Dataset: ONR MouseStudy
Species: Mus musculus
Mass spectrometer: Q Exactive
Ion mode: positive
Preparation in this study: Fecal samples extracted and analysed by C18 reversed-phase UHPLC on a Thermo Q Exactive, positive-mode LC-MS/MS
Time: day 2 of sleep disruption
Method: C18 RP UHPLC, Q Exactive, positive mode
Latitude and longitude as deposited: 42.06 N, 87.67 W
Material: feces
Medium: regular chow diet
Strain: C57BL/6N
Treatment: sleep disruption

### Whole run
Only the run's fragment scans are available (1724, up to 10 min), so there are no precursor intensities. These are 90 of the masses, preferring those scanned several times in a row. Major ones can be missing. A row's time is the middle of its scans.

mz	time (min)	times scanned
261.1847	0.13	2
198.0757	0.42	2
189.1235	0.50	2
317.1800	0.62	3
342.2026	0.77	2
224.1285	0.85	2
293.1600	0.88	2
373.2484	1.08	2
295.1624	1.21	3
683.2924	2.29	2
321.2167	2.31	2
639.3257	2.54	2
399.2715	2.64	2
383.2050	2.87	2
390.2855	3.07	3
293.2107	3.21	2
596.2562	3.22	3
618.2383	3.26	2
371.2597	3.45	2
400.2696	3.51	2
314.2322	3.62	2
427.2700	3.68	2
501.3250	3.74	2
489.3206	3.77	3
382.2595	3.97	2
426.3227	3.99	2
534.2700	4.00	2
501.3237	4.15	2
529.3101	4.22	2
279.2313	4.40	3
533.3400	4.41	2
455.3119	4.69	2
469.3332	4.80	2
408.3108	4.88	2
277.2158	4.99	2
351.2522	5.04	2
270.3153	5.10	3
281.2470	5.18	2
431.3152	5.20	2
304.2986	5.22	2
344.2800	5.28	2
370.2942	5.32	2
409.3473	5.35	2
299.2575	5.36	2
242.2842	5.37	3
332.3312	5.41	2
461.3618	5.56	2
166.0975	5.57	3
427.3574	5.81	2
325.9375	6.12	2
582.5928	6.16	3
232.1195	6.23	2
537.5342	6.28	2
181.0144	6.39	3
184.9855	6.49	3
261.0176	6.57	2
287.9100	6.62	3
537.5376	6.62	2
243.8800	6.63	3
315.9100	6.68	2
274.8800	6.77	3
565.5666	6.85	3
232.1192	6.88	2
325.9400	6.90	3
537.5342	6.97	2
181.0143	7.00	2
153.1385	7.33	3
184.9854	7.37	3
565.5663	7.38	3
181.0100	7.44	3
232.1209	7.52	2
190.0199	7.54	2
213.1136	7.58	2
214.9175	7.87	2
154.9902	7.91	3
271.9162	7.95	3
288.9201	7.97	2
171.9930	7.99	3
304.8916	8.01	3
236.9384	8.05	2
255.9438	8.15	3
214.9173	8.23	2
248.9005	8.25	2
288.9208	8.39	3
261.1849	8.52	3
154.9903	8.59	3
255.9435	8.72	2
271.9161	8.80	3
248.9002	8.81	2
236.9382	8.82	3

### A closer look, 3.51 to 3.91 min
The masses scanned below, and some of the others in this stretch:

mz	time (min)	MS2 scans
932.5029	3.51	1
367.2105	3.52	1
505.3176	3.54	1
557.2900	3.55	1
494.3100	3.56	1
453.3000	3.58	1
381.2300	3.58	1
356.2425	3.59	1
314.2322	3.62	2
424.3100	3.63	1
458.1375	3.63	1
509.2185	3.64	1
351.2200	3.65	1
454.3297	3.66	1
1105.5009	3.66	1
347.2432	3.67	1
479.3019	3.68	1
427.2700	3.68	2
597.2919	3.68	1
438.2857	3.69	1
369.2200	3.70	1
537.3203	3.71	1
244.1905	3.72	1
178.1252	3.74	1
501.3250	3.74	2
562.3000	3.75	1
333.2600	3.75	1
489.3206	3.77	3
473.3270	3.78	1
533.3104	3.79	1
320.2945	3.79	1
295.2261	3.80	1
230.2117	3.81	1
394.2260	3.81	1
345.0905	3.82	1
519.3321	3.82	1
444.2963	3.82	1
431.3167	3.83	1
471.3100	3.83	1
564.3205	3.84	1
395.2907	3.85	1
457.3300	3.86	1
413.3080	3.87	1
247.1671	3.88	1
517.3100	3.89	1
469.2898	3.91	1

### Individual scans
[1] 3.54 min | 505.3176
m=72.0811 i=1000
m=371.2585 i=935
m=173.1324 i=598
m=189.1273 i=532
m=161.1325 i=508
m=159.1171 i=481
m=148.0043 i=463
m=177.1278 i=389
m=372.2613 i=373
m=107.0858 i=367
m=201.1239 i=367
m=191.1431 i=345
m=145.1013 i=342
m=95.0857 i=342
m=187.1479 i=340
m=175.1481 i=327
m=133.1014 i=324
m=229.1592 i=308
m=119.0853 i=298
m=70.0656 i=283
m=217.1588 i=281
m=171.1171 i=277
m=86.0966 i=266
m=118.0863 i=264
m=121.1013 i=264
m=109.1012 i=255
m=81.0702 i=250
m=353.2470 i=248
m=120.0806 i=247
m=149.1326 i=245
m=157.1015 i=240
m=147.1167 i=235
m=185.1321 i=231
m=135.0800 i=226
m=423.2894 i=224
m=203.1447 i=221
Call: Small ions: 173.1324 C13H17+, 171.1171 C13H15+, 161.1325 C12H17+, 159.1171 C12H15+, 157.1015 C12H13+, 149.1326 C11H17+, 147.1167 C11H15+, 145.1013 C11H13+, 133.1014 C10H13+, 121.1013 C9H13+, 120.0806 C8H10N+, 119.0853 C9H11+, 118.0863 C5H12NO2+, 109.1012 C8H13+, 107.0858 C8H11+, 95.0857 C7H11+, 86.0966 C5H12N+, 81.0702 C6H9+, 72.0811 C4H10N+, 70.0656 C4H8N+. Often a marker: 120.0806 (phenylalanine immonium), 86.0966 (leucine or isoleucine immonium), 70.0656 (proline immonium); isomers are possible. No formula scored well. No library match.

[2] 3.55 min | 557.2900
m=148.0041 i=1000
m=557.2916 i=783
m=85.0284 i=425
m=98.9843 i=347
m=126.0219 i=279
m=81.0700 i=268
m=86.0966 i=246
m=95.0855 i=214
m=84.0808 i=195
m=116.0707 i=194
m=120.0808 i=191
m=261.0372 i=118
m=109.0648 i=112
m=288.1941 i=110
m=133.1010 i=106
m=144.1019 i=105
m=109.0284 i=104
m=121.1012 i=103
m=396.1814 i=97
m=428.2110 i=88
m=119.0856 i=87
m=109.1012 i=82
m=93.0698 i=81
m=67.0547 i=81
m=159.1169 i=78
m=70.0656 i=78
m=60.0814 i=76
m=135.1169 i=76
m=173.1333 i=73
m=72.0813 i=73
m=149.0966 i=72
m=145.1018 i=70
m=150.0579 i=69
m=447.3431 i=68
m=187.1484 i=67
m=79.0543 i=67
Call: Small ions: 173.1333 C13H17+, 159.1169 C12H15+, 149.0966 C10H13O+, 145.1018 C11H13+, 135.1169 C10H15+, 133.1010 C10H13+, 121.1012 C9H13+, 120.0808 C8H10N+, 119.0856 C9H11+, 116.0707 C5H10NO2+, 109.1012 C8H13+, 95.0855 C7H11+, 93.0698 C7H9+, 86.0966 C5H12N+, 85.0284 C4H5O2+, 84.0808 C5H10N+, 81.0700 C6H9+, 79.0543 C6H7+, 72.0813 C4H10N+, 70.0656 C4H8N+, 67.0547 C5H7+, 60.0814 C3H10N+. Often a marker: 120.0808 (phenylalanine immonium), 86.0966 (leucine or isoleucine immonium), 85.0284 (the acylcarnitine marker); isomers are possible. No formula scored well. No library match.

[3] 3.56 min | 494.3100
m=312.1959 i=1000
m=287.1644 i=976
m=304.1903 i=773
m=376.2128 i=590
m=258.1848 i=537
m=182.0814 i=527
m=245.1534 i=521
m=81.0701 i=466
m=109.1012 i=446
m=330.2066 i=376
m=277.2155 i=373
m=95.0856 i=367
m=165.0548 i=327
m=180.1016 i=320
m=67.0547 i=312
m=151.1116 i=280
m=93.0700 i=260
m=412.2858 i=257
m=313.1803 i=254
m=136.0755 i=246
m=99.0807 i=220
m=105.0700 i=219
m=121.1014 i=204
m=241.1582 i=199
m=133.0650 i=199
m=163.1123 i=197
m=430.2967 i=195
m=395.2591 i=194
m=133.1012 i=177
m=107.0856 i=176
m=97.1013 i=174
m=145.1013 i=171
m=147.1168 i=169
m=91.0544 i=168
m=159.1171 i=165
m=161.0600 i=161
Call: C27H44NO7+; most likely C27H43NO7 as [M+H]+. No structure assigned.
Assigned peaks: m/z 430.2967 C26H40NO4+ (loss of CH2O2 + H2O); m/z 412.2858 C26H38NO3+; m/z 395.2591 C26H35O3+; m/z 376.2128 C21H30NO5+ (loss of C6H14O2); m/z 330.2066 C20H28NO3+ (loss of C7H16O4); m/z 304.1903 C18H26NO3+ (loss of C9H18O4); m/z 287.1644 C18H23O3+; m/z 277.2155 C18H29O2+; m/z 258.1848 C17H24NO+; m/z 245.1534 C16H21O2+; m/z 241.1582 C17H21O+; m/z 182.0814 C9H12NO3+; m/z 180.1016 C10H14NO2+; m/z 165.0548 C9H9O3+; m/z 163.1123 C11H15O+; m/z 161.0600 C10H9O2+; m/z 159.1171 C12H15+; m/z 151.1116 C10H15O+; m/z 147.1168 C11H15+; m/z 145.1013 C11H13+; m/z 136.0755 C8H10NO+; m/z 133.1012 C10H13+; m/z 133.0650 C9H9O+; m/z 121.1014 C9H13+; m/z 109.1012 C8H13+; m/z 107.0856 C8H11+; m/z 105.0700 C8H9+; m/z 99.0807 C6H11O+; m/z 97.1013 C7H13+; m/z 95.0856 C7H11+; m/z 93.0700 C7H9+; m/z 91.0544 C7H7+; m/z 81.0701 C6H9+; m/z 67.0547 C5H7+

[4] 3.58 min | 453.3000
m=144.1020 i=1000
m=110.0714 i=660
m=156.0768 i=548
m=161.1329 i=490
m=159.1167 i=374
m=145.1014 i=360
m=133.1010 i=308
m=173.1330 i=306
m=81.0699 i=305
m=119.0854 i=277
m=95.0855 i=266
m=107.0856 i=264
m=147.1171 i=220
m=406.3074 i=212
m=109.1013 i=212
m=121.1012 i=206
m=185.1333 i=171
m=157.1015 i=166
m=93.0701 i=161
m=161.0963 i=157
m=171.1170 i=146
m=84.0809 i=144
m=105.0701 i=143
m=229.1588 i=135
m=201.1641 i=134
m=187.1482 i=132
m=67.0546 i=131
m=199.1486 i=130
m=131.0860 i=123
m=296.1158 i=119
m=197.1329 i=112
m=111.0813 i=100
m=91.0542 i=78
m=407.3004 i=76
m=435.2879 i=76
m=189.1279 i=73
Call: Small ions: 173.1330 C13H17+, 171.1170 C13H15+, 161.1329 C12H17+, 159.1167 C12H15+, 157.1015 C12H13+, 147.1171 C11H15+, 145.1014 C11H13+, 133.1010 C10H13+, 131.0860 C10H11+, 121.1012 C9H13+, 119.0854 C9H11+, 111.0813 C7H11O+, 109.1013 C8H13+, 107.0856 C8H11+, 105.0701 C8H9+, 95.0855 C7H11+, 93.0701 C7H9+, 91.0542 C7H7+, 84.0809 C5H10N+, 81.0699 C6H9+, 67.0546 C5H7+. No formula scored well. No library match.

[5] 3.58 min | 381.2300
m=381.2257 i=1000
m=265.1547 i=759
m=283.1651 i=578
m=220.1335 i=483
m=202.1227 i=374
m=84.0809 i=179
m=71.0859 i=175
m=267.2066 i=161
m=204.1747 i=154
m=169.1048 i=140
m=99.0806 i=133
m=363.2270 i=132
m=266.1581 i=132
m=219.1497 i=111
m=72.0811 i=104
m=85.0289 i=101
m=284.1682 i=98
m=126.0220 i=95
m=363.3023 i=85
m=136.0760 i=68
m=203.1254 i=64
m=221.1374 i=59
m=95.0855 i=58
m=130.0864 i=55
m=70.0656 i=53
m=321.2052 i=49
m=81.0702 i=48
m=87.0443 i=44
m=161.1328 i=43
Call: Small ions: 161.1328 C12H17+, 136.0760 C8H10NO+, 95.0855 C7H11+, 87.0443 C4H7O2+, 85.0289 C4H5O2+, 84.0809 C5H10N+, 81.0702 C6H9+, 72.0811 C4H10N+, 71.0859 C5H11+, 70.0656 C4H8N+. Often a marker: 84.0809 (lysine or pipecolate immonium); isomers are possible. No formula scored well. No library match.

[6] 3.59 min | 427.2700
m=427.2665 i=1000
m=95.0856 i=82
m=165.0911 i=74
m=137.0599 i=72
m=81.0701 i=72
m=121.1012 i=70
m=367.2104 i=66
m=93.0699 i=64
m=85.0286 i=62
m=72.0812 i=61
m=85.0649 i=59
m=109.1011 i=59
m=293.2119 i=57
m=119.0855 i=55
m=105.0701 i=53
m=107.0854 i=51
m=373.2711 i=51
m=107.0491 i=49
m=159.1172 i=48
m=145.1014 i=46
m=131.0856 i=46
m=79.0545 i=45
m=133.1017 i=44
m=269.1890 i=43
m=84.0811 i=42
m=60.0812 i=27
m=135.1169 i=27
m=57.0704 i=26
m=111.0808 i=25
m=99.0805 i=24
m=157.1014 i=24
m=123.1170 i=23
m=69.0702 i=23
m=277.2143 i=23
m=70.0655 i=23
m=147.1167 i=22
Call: Small ions: 159.1172 C12H15+, 157.1014 C12H13+, 147.1167 C11H15+, 145.1014 C11H13+, 135.1169 C10H15+, 133.1017 C10H13+, 131.0856 C10H11+, 123.1170 C9H15+, 121.1012 C9H13+, 119.0855 C9H11+, 111.0808 C7H11O+, 109.1011 C8H13+, 107.0854 C8H11+, 105.0701 C8H9+, 95.0856 C7H11+, 93.0699 C7H9+, 85.0286 C4H5O2+, 84.0811 C5H10N+, 81.0701 C6H9+, 79.0545 C6H7+, 72.0812 C4H10N+, 70.0655 C4H8N+, 69.0702 C5H9+, 60.0812 C3H10N+, 57.0704 C4H9+. Often a marker: 85.0286 (the acylcarnitine marker), 84.0811 (lysine or pipecolate immonium), 70.0655 (proline immonium); isomers are possible. Formula candidates: C24H35N4O3+, score 0.14. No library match.

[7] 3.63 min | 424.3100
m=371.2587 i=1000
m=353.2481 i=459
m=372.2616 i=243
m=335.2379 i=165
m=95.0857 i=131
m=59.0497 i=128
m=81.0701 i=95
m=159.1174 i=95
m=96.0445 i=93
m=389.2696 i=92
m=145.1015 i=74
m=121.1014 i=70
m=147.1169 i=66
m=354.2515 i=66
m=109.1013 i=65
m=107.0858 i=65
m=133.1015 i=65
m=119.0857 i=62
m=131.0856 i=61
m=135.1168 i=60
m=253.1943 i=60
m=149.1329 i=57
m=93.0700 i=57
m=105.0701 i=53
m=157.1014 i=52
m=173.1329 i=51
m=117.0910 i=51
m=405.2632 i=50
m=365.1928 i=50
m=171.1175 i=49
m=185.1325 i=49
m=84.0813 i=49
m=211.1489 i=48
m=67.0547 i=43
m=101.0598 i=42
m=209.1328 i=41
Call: Small ions: 173.1329 C13H17+, 159.1174 C12H15+, 157.1014 C12H13+, 149.1329 C11H17+, 147.1169 C11H15+, 145.1015 C11H13+, 135.1168 C10H15+, 133.1015 C10H13+, 131.0856 C10H11+, 121.1014 C9H13+, 119.0857 C9H11+, 109.1013 C8H13+, 107.0858 C8H11+, 105.0701 C8H9+, 95.0857 C7H11+, 93.0700 C7H9+, 81.0701 C6H9+, 59.0497 C3H7O+. No formula scored well. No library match.

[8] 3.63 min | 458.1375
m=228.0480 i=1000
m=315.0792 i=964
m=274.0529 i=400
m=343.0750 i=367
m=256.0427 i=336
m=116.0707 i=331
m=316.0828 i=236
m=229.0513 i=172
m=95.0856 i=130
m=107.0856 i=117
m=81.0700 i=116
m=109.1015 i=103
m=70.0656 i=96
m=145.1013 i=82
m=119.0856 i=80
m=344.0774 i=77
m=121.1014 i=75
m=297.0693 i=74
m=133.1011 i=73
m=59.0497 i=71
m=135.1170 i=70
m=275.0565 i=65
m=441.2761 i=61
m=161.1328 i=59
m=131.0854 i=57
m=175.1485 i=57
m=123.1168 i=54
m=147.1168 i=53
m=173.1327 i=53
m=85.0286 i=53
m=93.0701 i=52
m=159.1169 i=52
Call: Small ions: 173.1327 C13H17+, 161.1328 C12H17+, 159.1169 C12H15+, 147.1168 C11H15+, 145.1013 C11H13+, 135.1170 C10H15+, 133.1011 C10H13+, 131.0854 C10H11+, 123.1168 C9H15+, 121.1014 C9H13+, 119.0856 C9H11+, 116.0707 C5H10NO2+, 109.1015 C8H13+, 107.0856 C8H11+, 95.0856 C7H11+, 93.0701 C7H9+, 85.0286 C4H5O2+, 81.0700 C6H9+, 70.0656 C4H8N+, 59.0497 C3H7O+. Formula candidates: C22H24N3O6S+, score 0.47. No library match.

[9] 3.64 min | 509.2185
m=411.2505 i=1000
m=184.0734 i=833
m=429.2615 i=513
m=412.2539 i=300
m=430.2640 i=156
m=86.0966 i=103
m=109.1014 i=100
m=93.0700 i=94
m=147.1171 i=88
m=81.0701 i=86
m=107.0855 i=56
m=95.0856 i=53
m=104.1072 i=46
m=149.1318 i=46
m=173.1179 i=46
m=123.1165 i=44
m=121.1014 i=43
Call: Mass differences fit SO3 to 429.2615. Small ions: 147.1171 C11H15+, 109.1014 C8H13+, 107.0855 C8H11+, 95.0856 C7H11+, 93.0700 C7H9+, 86.0966 C5H12N+, 81.0701 C6H9+. No formula scored well. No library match.

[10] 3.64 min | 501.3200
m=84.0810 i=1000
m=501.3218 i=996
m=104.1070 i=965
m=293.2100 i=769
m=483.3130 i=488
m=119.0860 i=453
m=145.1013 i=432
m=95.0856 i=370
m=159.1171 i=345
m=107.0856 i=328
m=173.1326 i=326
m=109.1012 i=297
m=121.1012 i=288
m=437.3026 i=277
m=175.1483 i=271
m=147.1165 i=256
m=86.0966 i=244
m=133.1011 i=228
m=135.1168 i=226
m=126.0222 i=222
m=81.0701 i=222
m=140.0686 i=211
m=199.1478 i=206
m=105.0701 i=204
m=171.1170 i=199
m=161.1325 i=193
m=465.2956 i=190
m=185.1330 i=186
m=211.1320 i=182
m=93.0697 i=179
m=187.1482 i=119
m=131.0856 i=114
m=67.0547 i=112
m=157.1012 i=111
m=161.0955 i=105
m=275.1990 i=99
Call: Mass differences fit CH2O2 + H2O to 437.3026. Small ions: 173.1326 C13H17+, 171.1170 C13H15+, 161.1325 C12H17+, 159.1171 C12H15+, 157.1012 C12H13+, 147.1165 C11H15+, 145.1013 C11H13+, 135.1168 C10H15+, 133.1011 C10H13+, 131.0856 C10H11+, 121.1012 C9H13+, 119.0860 C9H11+, 109.1012 C8H13+, 107.0856 C8H11+, 105.0701 C8H9+, 104.1070 C5H14NO+, 95.0856 C7H11+, 93.0697 C7H9+, 86.0966 C5H12N+, 84.0810 C5H10N+, 81.0701 C6H9+, 67.0547 C5H7+. Often a marker: 104.1070 (choline), 86.0966 (leucine or isoleucine immonium), 84.0810 (lysine or pipecolate immonium); isomers are possible. No formula scored well. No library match.

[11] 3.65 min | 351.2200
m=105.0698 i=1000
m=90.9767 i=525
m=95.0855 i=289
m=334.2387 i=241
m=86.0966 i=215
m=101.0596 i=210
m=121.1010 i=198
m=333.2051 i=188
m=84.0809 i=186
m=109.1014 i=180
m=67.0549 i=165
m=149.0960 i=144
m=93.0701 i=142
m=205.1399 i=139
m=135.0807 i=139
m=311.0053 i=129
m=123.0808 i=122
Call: Small ions: 135.0807 C9H11O+, 123.0808 C8H11O+, 121.1010 C9H13+, 109.1014 C8H13+, 105.0698 C8H9+, 95.0855 C7H11+, 93.0701 C7H9+, 86.0966 C5H12N+, 84.0809 C5H10N+, 67.0549 C5H7+. Often a marker: 86.0966 (leucine or isoleucine immonium), 84.0809 (lysine or pipecolate immonium); isomers are possible. No formula scored well. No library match.

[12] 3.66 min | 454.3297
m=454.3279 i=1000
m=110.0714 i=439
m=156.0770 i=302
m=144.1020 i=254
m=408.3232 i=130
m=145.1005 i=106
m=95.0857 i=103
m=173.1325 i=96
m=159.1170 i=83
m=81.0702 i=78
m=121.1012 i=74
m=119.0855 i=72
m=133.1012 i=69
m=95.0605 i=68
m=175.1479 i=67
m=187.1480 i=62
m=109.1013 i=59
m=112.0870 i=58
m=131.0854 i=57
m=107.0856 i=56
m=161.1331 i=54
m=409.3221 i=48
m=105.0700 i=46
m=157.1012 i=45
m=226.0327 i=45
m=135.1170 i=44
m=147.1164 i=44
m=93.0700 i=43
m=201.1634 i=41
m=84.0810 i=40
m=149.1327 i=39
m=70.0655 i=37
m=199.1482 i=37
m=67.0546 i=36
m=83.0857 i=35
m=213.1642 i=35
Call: Mass differences fit CH2O2 to 408.3232. Small ions: 173.1325 C13H17+, 161.1331 C12H17+, 159.1170 C12H15+, 157.1012 C12H13+, 149.1327 C11H17+, 147.1164 C11H15+, 145.1005 C11H13+, 135.1170 C10H15+, 133.1012 C10H13+, 131.0854 C10H11+, 121.1012 C9H13+, 119.0855 C9H11+, 109.1013 C8H13+, 107.0856 C8H11+, 105.0700 C8H9+, 95.0857 C7H11+, 95.0605 C5H7N2+, 93.0700 C7H9+, 84.0810 C5H10N+, 83.0857 C6H11+, 81.0702 C6H9+, 70.0655 C4H8N+, 67.0546 C5H7+. Formula candidates: C24H44N3O5+, score 0.42. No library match.

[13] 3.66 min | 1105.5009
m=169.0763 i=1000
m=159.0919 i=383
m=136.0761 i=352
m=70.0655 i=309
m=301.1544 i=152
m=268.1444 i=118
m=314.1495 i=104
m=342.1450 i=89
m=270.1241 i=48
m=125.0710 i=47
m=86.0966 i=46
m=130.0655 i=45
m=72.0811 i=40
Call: Small ions: 159.0919 C10H11N2+, 136.0761 C8H10NO+, 70.0655 C4H8N+. Often a marker: 159.0919 (tryptophan immonium), 136.0761 (tyrosine immonium), 70.0655 (proline immonium); isomers are possible. No formula scored well. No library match.

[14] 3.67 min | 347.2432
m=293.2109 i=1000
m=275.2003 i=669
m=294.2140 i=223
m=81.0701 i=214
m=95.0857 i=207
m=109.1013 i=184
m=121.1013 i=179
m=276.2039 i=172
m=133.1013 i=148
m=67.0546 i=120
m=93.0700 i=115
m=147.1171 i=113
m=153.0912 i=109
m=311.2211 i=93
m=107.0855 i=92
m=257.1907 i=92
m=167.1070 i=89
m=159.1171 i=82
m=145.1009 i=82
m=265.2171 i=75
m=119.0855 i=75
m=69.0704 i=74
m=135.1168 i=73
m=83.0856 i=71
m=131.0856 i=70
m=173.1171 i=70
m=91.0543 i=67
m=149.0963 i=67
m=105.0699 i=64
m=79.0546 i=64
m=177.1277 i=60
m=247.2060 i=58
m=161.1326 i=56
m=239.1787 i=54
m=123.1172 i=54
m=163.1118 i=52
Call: C18H35O6+; most likely C18H34O6 as [M+H]+. No structure assigned. Class: Fatty Acyls.
Assigned peaks: m/z 311.2211 C18H31O4+ (loss of 2 H2O); m/z 293.2109 C18H29O3+ (loss of 3 H2O); m/z 275.2003 C18H27O2+; m/z 265.2171 C17H29O2+; m/z 257.1907 C18H25O+; m/z 247.2060 C17H27O+; m/z 177.1277 C12H17O+; m/z 173.1171 C9H17O3+ (loss of C9H18O3); m/z 167.1070 C10H15O2+; m/z 163.1118 C11H15O+; m/z 161.1326 C12H17+; m/z 159.1171 C12H15+; m/z 153.0912 C9H13O2+; m/z 149.0963 C10H13O+; m/z 147.1171 C11H15+; m/z 145.1009 C11H13+; m/z 135.1168 C10H15+; m/z 133.1013 C10H13+; m/z 131.0856 C10H11+; m/z 123.1172 C9H15+; m/z 121.1013 C9H13+; m/z 119.0855 C9H11+; m/z 109.1013 C8H13+; m/z 107.0855 C8H11+; m/z 105.0699 C8H9+; m/z 95.0857 C7H11+; m/z 93.0700 C7H9+; m/z 91.0543 C7H7+; m/z 83.0856 C6H11+; m/z 81.0701 C6H9+; m/z 79.0546 C6H7+; m/z 69.0704 C5H9+; m/z 67.0546 C5H7+

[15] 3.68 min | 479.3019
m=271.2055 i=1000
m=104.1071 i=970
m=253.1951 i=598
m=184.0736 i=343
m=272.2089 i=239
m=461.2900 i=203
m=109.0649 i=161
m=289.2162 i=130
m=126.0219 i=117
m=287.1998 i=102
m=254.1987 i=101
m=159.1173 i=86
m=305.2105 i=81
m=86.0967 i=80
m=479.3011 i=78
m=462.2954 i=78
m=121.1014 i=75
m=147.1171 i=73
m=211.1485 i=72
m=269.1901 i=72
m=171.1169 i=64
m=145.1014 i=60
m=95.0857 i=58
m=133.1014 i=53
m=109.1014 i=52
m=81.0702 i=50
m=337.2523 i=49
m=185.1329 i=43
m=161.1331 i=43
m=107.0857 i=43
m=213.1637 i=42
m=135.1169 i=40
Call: Mass differences fit H2O to 461.2900. Small ions: 171.1169 C13H15+, 159.1173 C12H15+, 147.1171 C11H15+, 145.1014 C11H13+, 133.1014 C10H13+, 121.1014 C9H13+, 109.1014 C8H13+, 104.1071 C5H14NO+, 95.0857 C7H11+, 86.0967 C5H12N+. Often a marker: 104.1071 (choline); isomers are possible. Formula candidates: C28H39N4O3+, score 0.28. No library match.

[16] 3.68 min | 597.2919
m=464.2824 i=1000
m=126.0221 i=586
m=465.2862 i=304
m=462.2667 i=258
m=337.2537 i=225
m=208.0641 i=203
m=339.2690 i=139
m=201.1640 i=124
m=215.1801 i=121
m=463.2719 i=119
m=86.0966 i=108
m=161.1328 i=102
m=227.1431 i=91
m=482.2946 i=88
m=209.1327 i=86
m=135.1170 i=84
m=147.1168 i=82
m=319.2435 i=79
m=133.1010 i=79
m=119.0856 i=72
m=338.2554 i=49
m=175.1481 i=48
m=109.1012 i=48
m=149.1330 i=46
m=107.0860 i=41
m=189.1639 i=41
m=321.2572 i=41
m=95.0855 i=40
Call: [M+NH4]+ of C26H45NO9S2; probably Taurochenodeoxycholic acid 3-sulfate, CC(CCC(=O)NCCS(=O)(=O)O)C1CCC2C3C(O)CC4CC(OS(=O)(=O)O)CCC4(C)C3CCC12C or a near isomer. Class: Steroids and steroid derivatives.
Possible structures for C26H45NO9S2 [M+NH4]+ (probability): 0.37 Taurochenodeoxycholic acid 3-sulfate, CC(CCC(=O)NCCS(=O)(=O)O)C1CCC2C3C(O)CC4CC(OS(=O)(=O)O)CCC4(C)C3CCC12C; 0.12 Taurochenodeoxycholic acid 7-sulfate, CC(CCC(=O)NCCS(=O)(=O)O)C1CCC2C3C(OS(=O)(=O)O)CC4CC(O)CCC4(C)C3CCC12C; 0.09 taurodeoxycholic acid 3-sulfate, CC(CCC(=O)NCCS(=O)(=O)O)C1CCC2C3CCC4CC(OS(=O)(=O)O)CCC4(C)C3CC(O)C12C; 0.42 other
Assigned peaks: m/z 482.2946 C23H48NO5S2+ (loss of C3HNO4); m/z 339.2690 C24H35O+; m/z 227.1431 C16H19O+; m/z 215.1801 C16H23+; m/z 208.0641 C7H14NO4S+; m/z 201.1640 C15H21+; m/z 189.1639 C14H21+; m/z 175.1481 C13H19+; m/z 161.1328 C12H17+; m/z 149.1330 C11H17+; m/z 147.1168 C11H15+; m/z 135.1170 C10H15+; m/z 133.1010 C10H13+; m/z 126.0221 C2H8NO3S+; m/z 119.0856 C9H11+; m/z 109.1012 C8H13+; m/z 107.0860 C8H11+; m/z 95.0855 C7H11+; m/z 86.0966 C5H12N+

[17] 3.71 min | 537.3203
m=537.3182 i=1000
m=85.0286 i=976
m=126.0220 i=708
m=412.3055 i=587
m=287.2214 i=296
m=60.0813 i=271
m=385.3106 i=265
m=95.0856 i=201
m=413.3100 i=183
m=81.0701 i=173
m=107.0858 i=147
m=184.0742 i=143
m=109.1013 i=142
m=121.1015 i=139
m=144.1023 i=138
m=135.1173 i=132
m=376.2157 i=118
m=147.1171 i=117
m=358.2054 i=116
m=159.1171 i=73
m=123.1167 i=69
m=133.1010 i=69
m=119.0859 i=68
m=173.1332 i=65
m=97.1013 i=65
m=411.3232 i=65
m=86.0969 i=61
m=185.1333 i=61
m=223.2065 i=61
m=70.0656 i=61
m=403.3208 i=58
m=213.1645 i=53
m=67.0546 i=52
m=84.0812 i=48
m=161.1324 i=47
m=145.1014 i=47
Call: C25H49N2O8S+; most likely C25H48N2O8S as [M+H]+. No structure assigned. Class: Fatty Acyls.
Possible structures for C25H48N2O8S [M+H]+ (probability): 0.21 C[N+](C)(C)CC(CC(=O)[O-])OC(=O)CCCCCCCCCCCCCCC(=O)NCCS(=O)(=O)O (in silico); 0.79 other
Assigned peaks: m/z 537.3182 precursor; m/z 412.3055 C23H42NO5+ (loss of C2H7NO3S); m/z 411.3232 C23H43N2O4+ (loss of C2H6O4S); m/z 376.2157 C18H34NO5S+ (loss of C7H15NO3); m/z 358.2054 C18H32NO4S+ (loss of C7H17NO4); m/z 287.2214 C16H31O4+; m/z 223.2065 C15H27O+; m/z 213.1645 C16H21+; m/z 185.1333 C14H17+; m/z 173.1332 C13H17+; m/z 161.1324 C12H17+; m/z 159.1171 C12H15+; m/z 147.1171 C11H15+; m/z 145.1014 C11H13+; m/z 144.1023 C7H14NO2+; m/z 135.1173 C10H15+; m/z 133.1010 C10H13+; m/z 126.0220 C2H8NO3S+; m/z 123.1167 C9H15+; m/z 121.1015 C9H13+; m/z 119.0859 C9H11+; m/z 109.1013 C8H13+; m/z 107.0858 C8H11+; m/z 97.1013 C7H13+; m/z 95.0856 C7H11+; m/z 86.0969 C5H12N+; m/z 85.0286 C4H5O2+; m/z 84.0812 C5H10N+; m/z 81.0701 C6H9+; m/z 70.0656 C4H8N+; m/z 67.0546 C5H7+; m/z 60.0813 C3H10N+

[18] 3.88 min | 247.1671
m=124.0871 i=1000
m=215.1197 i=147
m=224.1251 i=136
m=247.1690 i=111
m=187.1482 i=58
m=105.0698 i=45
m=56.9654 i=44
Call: Ion formula probably C12H19N6+. The call may need more than this one scan.
Assigned peaks: m/z 247.1690 precursor; m/z 124.0871 C6H10N3+ (loss of C6H9N3); m/z 105.0698 C8H9+ (loss of C4H10N6)

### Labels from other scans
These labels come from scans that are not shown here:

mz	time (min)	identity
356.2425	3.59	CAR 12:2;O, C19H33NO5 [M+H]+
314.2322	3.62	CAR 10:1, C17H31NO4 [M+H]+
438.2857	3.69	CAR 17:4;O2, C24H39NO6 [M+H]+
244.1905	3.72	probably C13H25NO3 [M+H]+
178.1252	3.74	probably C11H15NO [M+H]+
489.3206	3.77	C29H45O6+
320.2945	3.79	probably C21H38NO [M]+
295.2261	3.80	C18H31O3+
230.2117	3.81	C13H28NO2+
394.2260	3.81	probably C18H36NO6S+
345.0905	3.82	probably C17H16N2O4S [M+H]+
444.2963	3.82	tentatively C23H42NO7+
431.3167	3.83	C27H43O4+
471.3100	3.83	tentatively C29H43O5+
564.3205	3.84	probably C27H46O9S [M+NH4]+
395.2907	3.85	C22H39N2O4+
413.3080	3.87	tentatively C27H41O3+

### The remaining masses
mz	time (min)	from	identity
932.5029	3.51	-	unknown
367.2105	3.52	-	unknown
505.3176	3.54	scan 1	unknown
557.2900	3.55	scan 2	unknown
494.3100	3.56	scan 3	probably C27H43NO7 [M+H]+
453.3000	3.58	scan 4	unknown
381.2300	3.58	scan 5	unknown
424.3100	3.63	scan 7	unknown
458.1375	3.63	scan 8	unknown
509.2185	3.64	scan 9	unknown
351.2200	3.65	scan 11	unknown
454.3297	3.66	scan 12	unknown
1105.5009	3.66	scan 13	unknown
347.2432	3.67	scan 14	probably C18H34O6 [M+H]+
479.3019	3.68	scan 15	unknown
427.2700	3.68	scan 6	unknown
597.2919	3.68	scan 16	likely Taurochenodeoxycholic acid 3-sulfate or an isomer, C26H45NO9S2 [M+NH4]+
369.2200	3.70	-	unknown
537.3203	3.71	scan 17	probably C25H48N2O8S [M+H]+
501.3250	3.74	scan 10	unknown
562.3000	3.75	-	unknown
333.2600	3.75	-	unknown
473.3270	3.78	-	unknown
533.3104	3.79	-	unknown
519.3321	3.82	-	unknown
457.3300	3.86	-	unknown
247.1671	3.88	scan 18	tentatively C12H19N6+
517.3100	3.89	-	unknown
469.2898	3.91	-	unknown